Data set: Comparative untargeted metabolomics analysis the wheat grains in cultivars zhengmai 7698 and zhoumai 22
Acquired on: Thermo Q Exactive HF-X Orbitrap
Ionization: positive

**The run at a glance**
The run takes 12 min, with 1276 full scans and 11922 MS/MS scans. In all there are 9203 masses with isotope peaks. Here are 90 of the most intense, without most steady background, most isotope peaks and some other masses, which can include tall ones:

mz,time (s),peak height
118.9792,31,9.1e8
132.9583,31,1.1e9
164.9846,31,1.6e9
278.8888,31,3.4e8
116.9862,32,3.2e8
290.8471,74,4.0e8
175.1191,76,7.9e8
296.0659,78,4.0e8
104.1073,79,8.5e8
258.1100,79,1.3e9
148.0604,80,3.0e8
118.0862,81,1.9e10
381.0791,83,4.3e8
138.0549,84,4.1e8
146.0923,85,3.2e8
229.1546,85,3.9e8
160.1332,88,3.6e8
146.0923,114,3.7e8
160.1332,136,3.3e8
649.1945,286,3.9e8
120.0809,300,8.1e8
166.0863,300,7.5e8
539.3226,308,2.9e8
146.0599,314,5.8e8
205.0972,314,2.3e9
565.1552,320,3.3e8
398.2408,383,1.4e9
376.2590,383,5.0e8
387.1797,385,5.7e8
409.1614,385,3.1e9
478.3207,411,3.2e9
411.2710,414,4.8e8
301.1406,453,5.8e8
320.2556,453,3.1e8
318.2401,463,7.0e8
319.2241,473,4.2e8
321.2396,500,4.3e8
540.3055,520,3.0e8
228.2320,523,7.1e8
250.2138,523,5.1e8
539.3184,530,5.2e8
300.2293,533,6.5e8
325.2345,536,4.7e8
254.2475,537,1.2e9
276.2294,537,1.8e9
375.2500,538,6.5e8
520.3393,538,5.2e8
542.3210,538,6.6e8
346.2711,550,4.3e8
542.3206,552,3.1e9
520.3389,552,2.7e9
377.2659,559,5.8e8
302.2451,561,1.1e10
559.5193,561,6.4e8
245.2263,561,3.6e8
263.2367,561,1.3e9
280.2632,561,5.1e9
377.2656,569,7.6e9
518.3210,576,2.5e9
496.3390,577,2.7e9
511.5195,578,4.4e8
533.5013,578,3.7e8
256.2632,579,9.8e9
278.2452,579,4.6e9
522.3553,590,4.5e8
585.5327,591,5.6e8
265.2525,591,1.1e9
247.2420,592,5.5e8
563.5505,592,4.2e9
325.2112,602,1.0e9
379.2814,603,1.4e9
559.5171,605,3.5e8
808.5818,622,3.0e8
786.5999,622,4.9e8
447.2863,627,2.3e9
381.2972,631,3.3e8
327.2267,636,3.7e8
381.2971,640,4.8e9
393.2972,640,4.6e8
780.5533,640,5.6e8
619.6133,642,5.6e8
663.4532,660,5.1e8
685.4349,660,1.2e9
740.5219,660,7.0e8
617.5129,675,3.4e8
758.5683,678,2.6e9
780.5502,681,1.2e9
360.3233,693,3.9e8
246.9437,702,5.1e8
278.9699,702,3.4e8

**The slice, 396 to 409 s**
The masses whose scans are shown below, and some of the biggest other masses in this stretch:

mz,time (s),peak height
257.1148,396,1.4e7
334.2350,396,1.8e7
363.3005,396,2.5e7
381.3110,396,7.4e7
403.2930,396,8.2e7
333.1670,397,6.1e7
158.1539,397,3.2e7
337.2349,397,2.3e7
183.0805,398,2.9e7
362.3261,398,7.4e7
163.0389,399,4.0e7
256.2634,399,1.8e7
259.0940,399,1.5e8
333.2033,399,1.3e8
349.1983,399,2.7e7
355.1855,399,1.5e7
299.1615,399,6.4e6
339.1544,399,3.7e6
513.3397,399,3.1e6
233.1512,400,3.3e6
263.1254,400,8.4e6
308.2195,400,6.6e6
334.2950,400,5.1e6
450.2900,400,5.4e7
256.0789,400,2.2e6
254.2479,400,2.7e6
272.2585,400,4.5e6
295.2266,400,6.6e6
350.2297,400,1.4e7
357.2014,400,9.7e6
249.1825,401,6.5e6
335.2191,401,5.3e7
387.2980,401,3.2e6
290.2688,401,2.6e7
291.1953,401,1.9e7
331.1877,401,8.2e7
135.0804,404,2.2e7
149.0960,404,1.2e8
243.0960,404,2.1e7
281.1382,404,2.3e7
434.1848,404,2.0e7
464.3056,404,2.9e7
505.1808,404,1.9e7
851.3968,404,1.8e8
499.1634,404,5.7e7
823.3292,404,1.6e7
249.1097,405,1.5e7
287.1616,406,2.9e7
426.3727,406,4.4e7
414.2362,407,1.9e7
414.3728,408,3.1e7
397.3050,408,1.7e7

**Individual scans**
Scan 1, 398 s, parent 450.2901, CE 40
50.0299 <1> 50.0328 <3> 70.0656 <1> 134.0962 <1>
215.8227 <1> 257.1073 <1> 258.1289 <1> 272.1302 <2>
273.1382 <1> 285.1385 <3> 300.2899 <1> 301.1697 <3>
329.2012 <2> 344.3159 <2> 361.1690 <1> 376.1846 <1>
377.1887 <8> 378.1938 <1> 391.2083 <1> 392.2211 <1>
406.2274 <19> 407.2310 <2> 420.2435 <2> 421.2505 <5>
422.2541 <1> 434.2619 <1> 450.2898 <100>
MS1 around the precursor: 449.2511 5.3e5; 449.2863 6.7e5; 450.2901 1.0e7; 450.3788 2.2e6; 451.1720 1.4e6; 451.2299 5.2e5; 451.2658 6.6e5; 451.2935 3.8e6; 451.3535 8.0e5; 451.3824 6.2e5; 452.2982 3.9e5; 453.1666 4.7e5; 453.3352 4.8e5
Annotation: The ion is C31H36N3+. Confidence 0.93. Class: Benzene and substituted derivatives.
Peaks:
257.1073 C18H13N2+ (loss of C13H23N)
285.1385 C20H17N2+ (loss of C11H19N)
301.1697 C21H21N2+ (loss of C10H15N)
329.2012 C23H25N2+ (loss of C8H11N)
406.2274 C28H28N3+ (loss of C3H8)
420.2435 C29H30N3+ (loss of C2H6)
450.2898 precursor

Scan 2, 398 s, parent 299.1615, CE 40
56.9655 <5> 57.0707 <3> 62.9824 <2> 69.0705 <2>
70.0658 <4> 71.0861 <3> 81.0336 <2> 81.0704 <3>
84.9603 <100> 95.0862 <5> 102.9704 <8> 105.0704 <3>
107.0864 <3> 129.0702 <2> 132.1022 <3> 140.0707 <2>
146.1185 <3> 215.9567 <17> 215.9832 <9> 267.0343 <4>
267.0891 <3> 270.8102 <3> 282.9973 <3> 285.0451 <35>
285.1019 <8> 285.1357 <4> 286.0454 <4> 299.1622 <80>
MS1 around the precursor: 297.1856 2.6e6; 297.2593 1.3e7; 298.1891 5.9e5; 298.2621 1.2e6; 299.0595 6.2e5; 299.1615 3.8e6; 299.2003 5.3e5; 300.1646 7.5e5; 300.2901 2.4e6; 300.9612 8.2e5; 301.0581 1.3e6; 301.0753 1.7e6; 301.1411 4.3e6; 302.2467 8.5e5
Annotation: The ion is C17H24NaO3+. This ion alone may not settle the call. Some main peaks are unassigned, so the spectrum may be mixed.

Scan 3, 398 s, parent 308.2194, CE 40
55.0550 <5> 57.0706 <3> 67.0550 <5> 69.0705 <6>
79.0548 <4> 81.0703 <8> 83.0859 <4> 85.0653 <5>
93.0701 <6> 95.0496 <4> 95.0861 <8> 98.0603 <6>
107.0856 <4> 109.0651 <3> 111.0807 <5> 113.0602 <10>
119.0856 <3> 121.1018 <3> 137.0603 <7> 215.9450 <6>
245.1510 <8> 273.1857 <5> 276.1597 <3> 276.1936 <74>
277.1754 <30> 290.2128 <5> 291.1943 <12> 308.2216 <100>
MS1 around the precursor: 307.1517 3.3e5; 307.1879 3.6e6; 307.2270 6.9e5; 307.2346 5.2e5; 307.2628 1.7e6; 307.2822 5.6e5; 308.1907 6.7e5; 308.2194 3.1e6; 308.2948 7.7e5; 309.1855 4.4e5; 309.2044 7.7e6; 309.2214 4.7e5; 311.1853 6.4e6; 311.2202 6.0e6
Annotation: Best ion formula, uncertain: C16H31NNaO3+. This ion alone may not settle the call. Confidence 0.87.
Peaks:
55.0550 C4H7+
67.0550 C5H7+
69.0705 C5H9+
79.0548 C6H7+
81.0703 C6H9+
83.0859 C6H11+
85.0653 C5H9O+
93.0701 C7H9+
95.0496 C6H7O+
95.0861 C7H11+
98.0603 C5H8NO+
107.0856 C8H11+
109.0651 C7H9O+
111.0807 C7H11O+ (loss of C9H20NNaO2)
113.0602 C6H9O2+ (loss of C10H22NNaO)
119.0856 C9H11+
121.1018 C9H13+
137.0603 C8H9O2+
276.1936 C15H27NNaO2+ (loss of CH4O)
291.1943 C16H28NaO3+ (loss of NH3)
308.2216 precursor

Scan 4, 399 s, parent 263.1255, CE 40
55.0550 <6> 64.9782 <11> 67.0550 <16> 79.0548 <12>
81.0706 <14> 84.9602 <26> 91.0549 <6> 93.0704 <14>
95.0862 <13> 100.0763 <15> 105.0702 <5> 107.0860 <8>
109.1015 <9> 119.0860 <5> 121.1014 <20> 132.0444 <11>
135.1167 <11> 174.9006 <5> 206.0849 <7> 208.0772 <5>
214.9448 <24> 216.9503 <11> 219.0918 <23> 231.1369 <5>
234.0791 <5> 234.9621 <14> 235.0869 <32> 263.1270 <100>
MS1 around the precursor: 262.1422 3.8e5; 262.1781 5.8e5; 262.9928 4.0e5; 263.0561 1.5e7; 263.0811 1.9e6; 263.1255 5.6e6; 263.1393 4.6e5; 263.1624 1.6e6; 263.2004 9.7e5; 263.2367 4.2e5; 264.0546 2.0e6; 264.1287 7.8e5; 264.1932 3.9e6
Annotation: Low-mass fragments fit 135.1167 C10H15+, 121.1014 C9H13+, 119.0860 C9H11+, 109.1015 C8H13+, 107.0860 C8H11+, 105.0702 C8H9+, 100.0763 C5H10NO+, 95.0862 C7H11+, 93.0704 C7H9+, 91.0549 C7H7+, 81.0706 C6H9+, 79.0548 C6H7+, 67.0550 C5H7+, 55.0550 C4H7+. Commonly read as 91.0549 (benzyl or tropylium), though other structures fit. The spectrum may be mixed.

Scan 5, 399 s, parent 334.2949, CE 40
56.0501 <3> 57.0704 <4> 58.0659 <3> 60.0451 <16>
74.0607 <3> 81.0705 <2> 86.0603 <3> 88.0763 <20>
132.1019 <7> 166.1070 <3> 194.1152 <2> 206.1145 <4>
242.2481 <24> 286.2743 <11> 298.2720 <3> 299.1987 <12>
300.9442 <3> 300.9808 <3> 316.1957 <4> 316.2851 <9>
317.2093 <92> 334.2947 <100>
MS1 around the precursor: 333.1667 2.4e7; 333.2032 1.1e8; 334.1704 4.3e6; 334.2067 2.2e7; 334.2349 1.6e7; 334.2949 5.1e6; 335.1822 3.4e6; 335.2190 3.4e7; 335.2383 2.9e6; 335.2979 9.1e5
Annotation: Best ion formula, uncertain: C18H40NO4+. The spectrum may be mixed.

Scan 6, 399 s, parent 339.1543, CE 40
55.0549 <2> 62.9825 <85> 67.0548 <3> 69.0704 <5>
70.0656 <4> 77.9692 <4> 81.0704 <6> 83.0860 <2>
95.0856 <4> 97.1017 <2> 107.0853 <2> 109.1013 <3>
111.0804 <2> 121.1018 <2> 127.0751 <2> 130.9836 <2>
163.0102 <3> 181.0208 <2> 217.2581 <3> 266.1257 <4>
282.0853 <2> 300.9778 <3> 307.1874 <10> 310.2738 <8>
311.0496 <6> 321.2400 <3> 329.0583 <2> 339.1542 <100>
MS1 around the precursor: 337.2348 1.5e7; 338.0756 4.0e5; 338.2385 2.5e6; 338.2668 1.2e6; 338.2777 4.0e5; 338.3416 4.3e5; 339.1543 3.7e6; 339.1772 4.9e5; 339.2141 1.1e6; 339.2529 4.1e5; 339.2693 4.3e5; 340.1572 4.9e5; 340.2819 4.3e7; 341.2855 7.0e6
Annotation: Best ion formula, uncertain: C16H23N2O6+. The call may need more than this one scan.

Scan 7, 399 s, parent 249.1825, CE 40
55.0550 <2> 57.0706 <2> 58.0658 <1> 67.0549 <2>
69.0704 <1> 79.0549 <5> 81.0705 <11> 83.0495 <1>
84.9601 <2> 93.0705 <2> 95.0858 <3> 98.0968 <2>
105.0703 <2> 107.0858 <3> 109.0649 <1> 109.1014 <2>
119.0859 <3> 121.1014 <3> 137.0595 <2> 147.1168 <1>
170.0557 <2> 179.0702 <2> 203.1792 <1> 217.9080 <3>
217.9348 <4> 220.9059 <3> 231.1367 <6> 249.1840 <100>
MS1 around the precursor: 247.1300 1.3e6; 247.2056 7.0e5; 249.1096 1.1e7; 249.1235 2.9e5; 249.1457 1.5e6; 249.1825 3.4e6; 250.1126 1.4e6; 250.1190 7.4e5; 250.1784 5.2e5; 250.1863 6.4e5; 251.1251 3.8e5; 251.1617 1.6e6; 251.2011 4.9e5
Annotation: Low-mass fragments fit 109.1014 C8H13+, 98.0968 C6H12N+, 95.0858 C7H11+, 83.0495 C5H7O+, 81.0705 C6H9+, 69.0704 C5H9+, 67.0549 C5H7+, 58.0658 C3H8N+, 57.0706 C4H9+, 55.0550 C4H7+. The spectrum may be mixed.

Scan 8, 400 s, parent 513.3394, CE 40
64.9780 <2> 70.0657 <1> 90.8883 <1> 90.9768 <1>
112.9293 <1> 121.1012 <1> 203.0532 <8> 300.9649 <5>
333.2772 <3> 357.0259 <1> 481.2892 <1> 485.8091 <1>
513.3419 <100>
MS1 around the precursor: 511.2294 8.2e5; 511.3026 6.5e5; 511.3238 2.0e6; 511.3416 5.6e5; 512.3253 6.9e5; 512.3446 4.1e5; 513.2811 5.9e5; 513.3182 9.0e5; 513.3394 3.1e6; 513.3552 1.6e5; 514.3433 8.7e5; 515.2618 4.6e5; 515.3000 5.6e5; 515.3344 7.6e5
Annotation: Ion C26H50NaO8+, likely [M+Na]+ of C26H50O8; structure open.

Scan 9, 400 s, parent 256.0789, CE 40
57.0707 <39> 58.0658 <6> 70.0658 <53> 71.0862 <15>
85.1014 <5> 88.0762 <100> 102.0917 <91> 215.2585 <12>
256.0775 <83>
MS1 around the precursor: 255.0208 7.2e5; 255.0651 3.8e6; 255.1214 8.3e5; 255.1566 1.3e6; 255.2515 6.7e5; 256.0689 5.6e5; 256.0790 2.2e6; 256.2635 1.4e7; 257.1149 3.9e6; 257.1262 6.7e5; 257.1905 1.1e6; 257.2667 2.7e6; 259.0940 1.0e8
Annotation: Ranked ion formulas (unconfirmed): C15H14NOS+ 0.74; C9H15NNaO6+ 0.26. If right, neutral C15H13NOS, [M+H]+. Assuming C15H14NOS+: peaks explained: 70.0658 C4H8N+, 58.0658 C3H8N+. The spectrum may be mixed.

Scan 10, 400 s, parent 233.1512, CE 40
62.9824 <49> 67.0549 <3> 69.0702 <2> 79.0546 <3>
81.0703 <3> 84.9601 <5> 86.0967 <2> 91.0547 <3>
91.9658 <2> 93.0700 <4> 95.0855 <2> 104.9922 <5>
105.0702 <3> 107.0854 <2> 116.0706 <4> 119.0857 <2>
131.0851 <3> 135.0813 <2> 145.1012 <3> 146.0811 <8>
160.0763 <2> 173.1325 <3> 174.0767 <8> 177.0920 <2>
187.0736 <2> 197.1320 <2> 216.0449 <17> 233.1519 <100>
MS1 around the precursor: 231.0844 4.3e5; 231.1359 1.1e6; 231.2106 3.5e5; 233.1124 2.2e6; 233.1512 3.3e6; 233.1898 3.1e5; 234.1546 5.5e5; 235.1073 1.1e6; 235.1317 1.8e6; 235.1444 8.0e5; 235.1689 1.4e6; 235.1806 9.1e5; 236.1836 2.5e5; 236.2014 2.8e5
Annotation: Low-mass fragments fit 174.0767 C7H12NO4+, 146.0811 C6H12NO3+, 116.0706 C5H10NO2+, 107.0854 C8H11+, 93.0700 C7H9+, 81.0703 C6H9+, 79.0546 C6H7+, 67.0549 C5H7+.

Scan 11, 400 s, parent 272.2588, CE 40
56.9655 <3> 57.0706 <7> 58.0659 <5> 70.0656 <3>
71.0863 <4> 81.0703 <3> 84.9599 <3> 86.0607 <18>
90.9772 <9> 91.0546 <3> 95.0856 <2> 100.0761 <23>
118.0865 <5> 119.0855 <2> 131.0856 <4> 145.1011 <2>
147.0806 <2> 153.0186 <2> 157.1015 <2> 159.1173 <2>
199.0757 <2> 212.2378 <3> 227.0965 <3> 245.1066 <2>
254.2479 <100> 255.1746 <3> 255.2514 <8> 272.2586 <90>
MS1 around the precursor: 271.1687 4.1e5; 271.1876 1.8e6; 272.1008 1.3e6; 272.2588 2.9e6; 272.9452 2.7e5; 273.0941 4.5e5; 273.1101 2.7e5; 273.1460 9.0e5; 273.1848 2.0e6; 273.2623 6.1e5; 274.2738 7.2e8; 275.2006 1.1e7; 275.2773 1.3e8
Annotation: Ion C16H34NO2+, likely [M+H]+ of C16H33NO2; structure open. Confidence 0.77.
Peaks:
57.0706 C4H9+
58.0659 C3H8N+
71.0863 C5H11+
86.0607 C4H8NO+ (loss of C12H26O)
100.0761 C5H10NO+ (loss of C11H24O)
118.0865 C5H12NO2+ (loss of C11H22)
254.2479 C16H32NO+ (loss of H2O)
272.2586 precursor
Possible structures for C16H33NO2 [M+H]+ (probability):
CCCCCCCCCCCCN1CCOC(O)C1 (in silico), p=0.11
none of these, p=0.89

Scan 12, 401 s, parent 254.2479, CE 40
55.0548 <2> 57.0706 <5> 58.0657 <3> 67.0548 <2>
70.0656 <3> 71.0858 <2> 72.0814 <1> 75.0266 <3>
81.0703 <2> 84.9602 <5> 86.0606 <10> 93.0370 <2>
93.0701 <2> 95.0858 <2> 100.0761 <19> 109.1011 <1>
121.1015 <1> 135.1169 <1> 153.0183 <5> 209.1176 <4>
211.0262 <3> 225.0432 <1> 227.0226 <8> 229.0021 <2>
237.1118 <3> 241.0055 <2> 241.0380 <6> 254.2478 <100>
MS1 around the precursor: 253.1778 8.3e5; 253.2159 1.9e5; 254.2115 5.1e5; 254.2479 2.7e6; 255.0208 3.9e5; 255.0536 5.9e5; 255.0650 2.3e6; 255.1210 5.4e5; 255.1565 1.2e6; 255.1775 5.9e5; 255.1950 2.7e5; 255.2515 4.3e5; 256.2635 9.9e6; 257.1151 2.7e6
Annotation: Comes out with scan 11, and the two masses fit one molecule, C16H33NO2, as [M+H]+ there and [M+H-H2O]+ here. The ion is then C16H32NO+.
Peaks:
55.0548 C4H7+ (loss of C12H25NO)
57.0706 C4H9+ (loss of C12H23NO)
58.0657 C3H8N+ (loss of C13H24O)
67.0548 C5H7+ (loss of C11H25NO)
70.0656 C4H8N+ (loss of C12H24O)
71.0858 C5H11+ (loss of C11H21NO)
72.0814 C4H10N+ (loss of C12H22O)
81.0703 C6H9+ (loss of C10H23NO)
86.0606 C4H8NO+ (loss of C12H24)
93.0701 C7H9+
95.0858 C7H11+ (loss of C9H21NO)
100.0761 C5H10NO+ (loss of C11H22)
109.1011 C8H13+ (loss of C8H19NO)
121.1015 C9H13+
135.1169 C10H15+
254.2478 precursor

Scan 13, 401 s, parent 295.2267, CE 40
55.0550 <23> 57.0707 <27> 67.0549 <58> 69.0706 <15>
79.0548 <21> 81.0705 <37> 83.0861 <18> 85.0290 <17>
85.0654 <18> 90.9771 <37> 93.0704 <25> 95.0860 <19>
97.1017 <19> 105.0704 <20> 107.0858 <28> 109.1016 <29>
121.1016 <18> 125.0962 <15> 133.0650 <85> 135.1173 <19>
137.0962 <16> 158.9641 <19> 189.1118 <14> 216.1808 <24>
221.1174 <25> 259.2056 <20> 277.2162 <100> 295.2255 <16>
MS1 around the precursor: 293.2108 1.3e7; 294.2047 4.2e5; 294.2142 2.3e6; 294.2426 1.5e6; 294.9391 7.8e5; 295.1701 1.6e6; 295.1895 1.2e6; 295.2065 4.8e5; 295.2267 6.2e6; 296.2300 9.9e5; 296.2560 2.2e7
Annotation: The ion is C18H31O3+. Confidence 1.00.
Peaks:
55.0550 C4H7+
57.0707 C4H9+
67.0549 C5H7+
69.0706 C5H9+
79.0548 C6H7+
81.0705 C6H9+
83.0861 C6H11+
85.0290 C4H5O2+
85.0654 C5H9O+
93.0704 C7H9+
95.0860 C7H11+
97.1017 C7H13+ (loss of C11H18O3)
105.0704 C8H9+ (loss of C10H22O3)
107.0858 C8H11+ (loss of C10H20O3)
109.1016 C8H13+ (loss of C10H18O3)
121.1016 C9H13+ (loss of C9H18O3)
125.0962 C8H13O+ (loss of C10H18O2)
133.0650 C9H9O+
135.1173 C10H15+ (loss of C8H16O3)
137.0962 C9H13O+ (loss of C9H18O2)
259.2056 C18H27O+ (loss of 2 H2O)
277.2162 C18H29O2+ (loss of H2O)
295.2255 precursor

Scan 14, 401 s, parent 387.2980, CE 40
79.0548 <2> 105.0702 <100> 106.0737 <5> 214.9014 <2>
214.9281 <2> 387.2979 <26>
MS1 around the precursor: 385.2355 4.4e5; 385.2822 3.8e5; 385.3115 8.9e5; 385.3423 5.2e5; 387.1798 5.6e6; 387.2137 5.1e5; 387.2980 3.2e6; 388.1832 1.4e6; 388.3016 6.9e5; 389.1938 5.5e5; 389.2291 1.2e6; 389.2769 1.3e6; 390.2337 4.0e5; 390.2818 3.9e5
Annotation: Low-mass fragments fit 105.0702 C8H9+. Ranked ion formulas (unconfirmed): C22H40N2NaO2+ 0.24. The spectrum may be mixed.

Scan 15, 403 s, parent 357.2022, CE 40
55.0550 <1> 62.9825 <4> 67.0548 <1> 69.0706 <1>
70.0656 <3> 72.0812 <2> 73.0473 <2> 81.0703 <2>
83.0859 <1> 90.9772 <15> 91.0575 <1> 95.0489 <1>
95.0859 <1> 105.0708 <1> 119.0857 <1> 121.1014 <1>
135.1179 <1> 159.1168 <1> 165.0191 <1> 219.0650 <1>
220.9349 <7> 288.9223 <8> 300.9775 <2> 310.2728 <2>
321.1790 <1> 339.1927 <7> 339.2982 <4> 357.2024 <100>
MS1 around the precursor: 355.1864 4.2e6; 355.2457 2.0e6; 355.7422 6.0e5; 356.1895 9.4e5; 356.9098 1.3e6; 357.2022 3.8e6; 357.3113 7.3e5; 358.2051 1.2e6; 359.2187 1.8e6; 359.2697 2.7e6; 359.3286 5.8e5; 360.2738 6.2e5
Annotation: Mass differences fit H2O to 339.1927. Low-mass fragments fit 159.1168 C12H15+, 135.1179 C10H15+, 121.1014 C9H13+, 119.0857 C9H11+, 105.0708 C8H9+, 95.0859 C7H11+, 83.0859 C6H11+, 81.0703 C6H9+, 72.0812 C4H10N+, 70.0656 C4H8N+, 69.0706 C5H9+, 67.0548 C5H7+, 55.0550 C4H7+. Commonly read as 70.0656 (proline immonium), though other structures fit.

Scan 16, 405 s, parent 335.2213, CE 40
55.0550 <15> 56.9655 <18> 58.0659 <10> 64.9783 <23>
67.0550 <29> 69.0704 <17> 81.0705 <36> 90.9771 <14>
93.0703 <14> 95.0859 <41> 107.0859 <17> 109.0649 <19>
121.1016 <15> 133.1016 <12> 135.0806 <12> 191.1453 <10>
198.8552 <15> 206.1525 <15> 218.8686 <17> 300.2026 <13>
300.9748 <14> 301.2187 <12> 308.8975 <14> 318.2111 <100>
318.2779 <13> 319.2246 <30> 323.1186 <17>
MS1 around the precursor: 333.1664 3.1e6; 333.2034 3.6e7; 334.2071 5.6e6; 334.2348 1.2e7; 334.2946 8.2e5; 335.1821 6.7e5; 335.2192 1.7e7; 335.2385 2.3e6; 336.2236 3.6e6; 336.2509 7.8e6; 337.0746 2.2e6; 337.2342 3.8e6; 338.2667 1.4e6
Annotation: Best ion formula, uncertain: C20H31O4+.

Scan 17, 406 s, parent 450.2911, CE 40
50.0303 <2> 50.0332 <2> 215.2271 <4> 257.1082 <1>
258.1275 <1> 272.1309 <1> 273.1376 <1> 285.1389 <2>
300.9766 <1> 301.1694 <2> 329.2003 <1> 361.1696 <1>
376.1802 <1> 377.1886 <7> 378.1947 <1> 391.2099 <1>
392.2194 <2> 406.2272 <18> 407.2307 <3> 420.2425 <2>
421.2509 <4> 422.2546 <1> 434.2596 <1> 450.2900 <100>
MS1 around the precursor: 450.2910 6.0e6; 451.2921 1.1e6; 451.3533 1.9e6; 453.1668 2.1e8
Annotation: The ion is C31H36N3+.

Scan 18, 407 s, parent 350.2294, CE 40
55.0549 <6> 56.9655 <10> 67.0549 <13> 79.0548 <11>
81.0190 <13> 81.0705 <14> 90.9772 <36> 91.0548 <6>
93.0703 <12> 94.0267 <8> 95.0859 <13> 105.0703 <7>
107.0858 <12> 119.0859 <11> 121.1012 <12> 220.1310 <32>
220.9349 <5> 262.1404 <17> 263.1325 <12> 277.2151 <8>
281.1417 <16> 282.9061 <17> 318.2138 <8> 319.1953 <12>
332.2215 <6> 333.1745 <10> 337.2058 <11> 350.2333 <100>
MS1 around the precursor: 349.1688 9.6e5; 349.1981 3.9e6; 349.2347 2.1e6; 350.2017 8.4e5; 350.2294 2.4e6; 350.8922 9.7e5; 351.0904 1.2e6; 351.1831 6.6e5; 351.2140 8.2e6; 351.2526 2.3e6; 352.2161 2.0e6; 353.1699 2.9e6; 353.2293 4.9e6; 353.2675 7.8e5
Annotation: Low-mass fragments fit 121.1012 C9H13+, 119.0859 C9H11+, 107.0858 C8H11+, 105.0703 C8H9+, 95.0859 C7H11+, 93.0703 C7H9+, 91.0548 C7H7+, 81.0705 C6H9+, 79.0548 C6H7+, 67.0549 C5H7+, 55.0549 C4H7+. Commonly read as 91.0548 (benzyl or tropylium), though other structures fit.

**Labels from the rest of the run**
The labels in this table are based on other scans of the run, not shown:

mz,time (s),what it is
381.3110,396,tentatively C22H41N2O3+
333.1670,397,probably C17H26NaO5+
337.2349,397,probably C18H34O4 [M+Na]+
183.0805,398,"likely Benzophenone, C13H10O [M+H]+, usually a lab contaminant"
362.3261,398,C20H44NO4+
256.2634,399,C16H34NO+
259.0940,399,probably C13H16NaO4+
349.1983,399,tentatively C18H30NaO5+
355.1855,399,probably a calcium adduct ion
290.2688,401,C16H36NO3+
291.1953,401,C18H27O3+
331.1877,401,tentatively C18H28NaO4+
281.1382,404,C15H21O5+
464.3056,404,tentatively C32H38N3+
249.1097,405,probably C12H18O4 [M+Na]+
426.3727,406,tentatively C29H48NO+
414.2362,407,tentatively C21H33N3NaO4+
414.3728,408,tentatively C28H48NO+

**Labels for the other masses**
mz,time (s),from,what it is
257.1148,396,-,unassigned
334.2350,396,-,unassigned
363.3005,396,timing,probably [M+H-H2O]+ of the molecule that gives 381.3110 (tentatively C22H40N2O3)
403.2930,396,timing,probably [M+Na]+ of the molecule that gives 381.3110 (tentatively C22H40N2O3)
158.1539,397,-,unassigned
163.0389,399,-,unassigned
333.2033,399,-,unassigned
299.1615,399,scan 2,probably C17H24NaO3+ (the spectrum may be mixed)
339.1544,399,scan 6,tentatively C16H23N2O6+
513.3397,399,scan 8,probably C26H50O8 [M+Na]+
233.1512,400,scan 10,unassigned
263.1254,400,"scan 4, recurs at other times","unassigned (perhaps background, or a peak's tail)"
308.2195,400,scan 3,tentatively C16H31NNaO3+
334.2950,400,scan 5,tentatively C18H40NO4+ (the spectrum may be mixed)
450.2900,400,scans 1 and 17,C31H36N3+
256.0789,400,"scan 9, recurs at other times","unassigned (perhaps background, or a peak's tail)"
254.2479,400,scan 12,probably C16H31NO [M+H]+
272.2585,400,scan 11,probably C16H33NO2 [M+H]+
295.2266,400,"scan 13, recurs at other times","C18H31O3+ (perhaps background, or a peak's tail)"
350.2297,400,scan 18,unassigned
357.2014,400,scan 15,unassigned
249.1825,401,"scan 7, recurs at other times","unassigned (perhaps background, or a peak's tail)"
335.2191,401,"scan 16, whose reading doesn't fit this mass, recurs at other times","unassigned (perhaps background, or a peak's tail)"
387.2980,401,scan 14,unassigned
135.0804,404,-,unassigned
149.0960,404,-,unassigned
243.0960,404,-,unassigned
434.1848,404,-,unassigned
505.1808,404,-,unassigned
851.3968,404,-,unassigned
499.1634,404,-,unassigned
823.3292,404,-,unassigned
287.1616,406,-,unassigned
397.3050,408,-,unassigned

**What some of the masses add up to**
- At 396 s, 3 masses probably come from one molecule, C22H40N2O3: 381.3110 [M+H]+, 403.2930 [M+Na]+ and 363.3005 [M+H-H2O]+.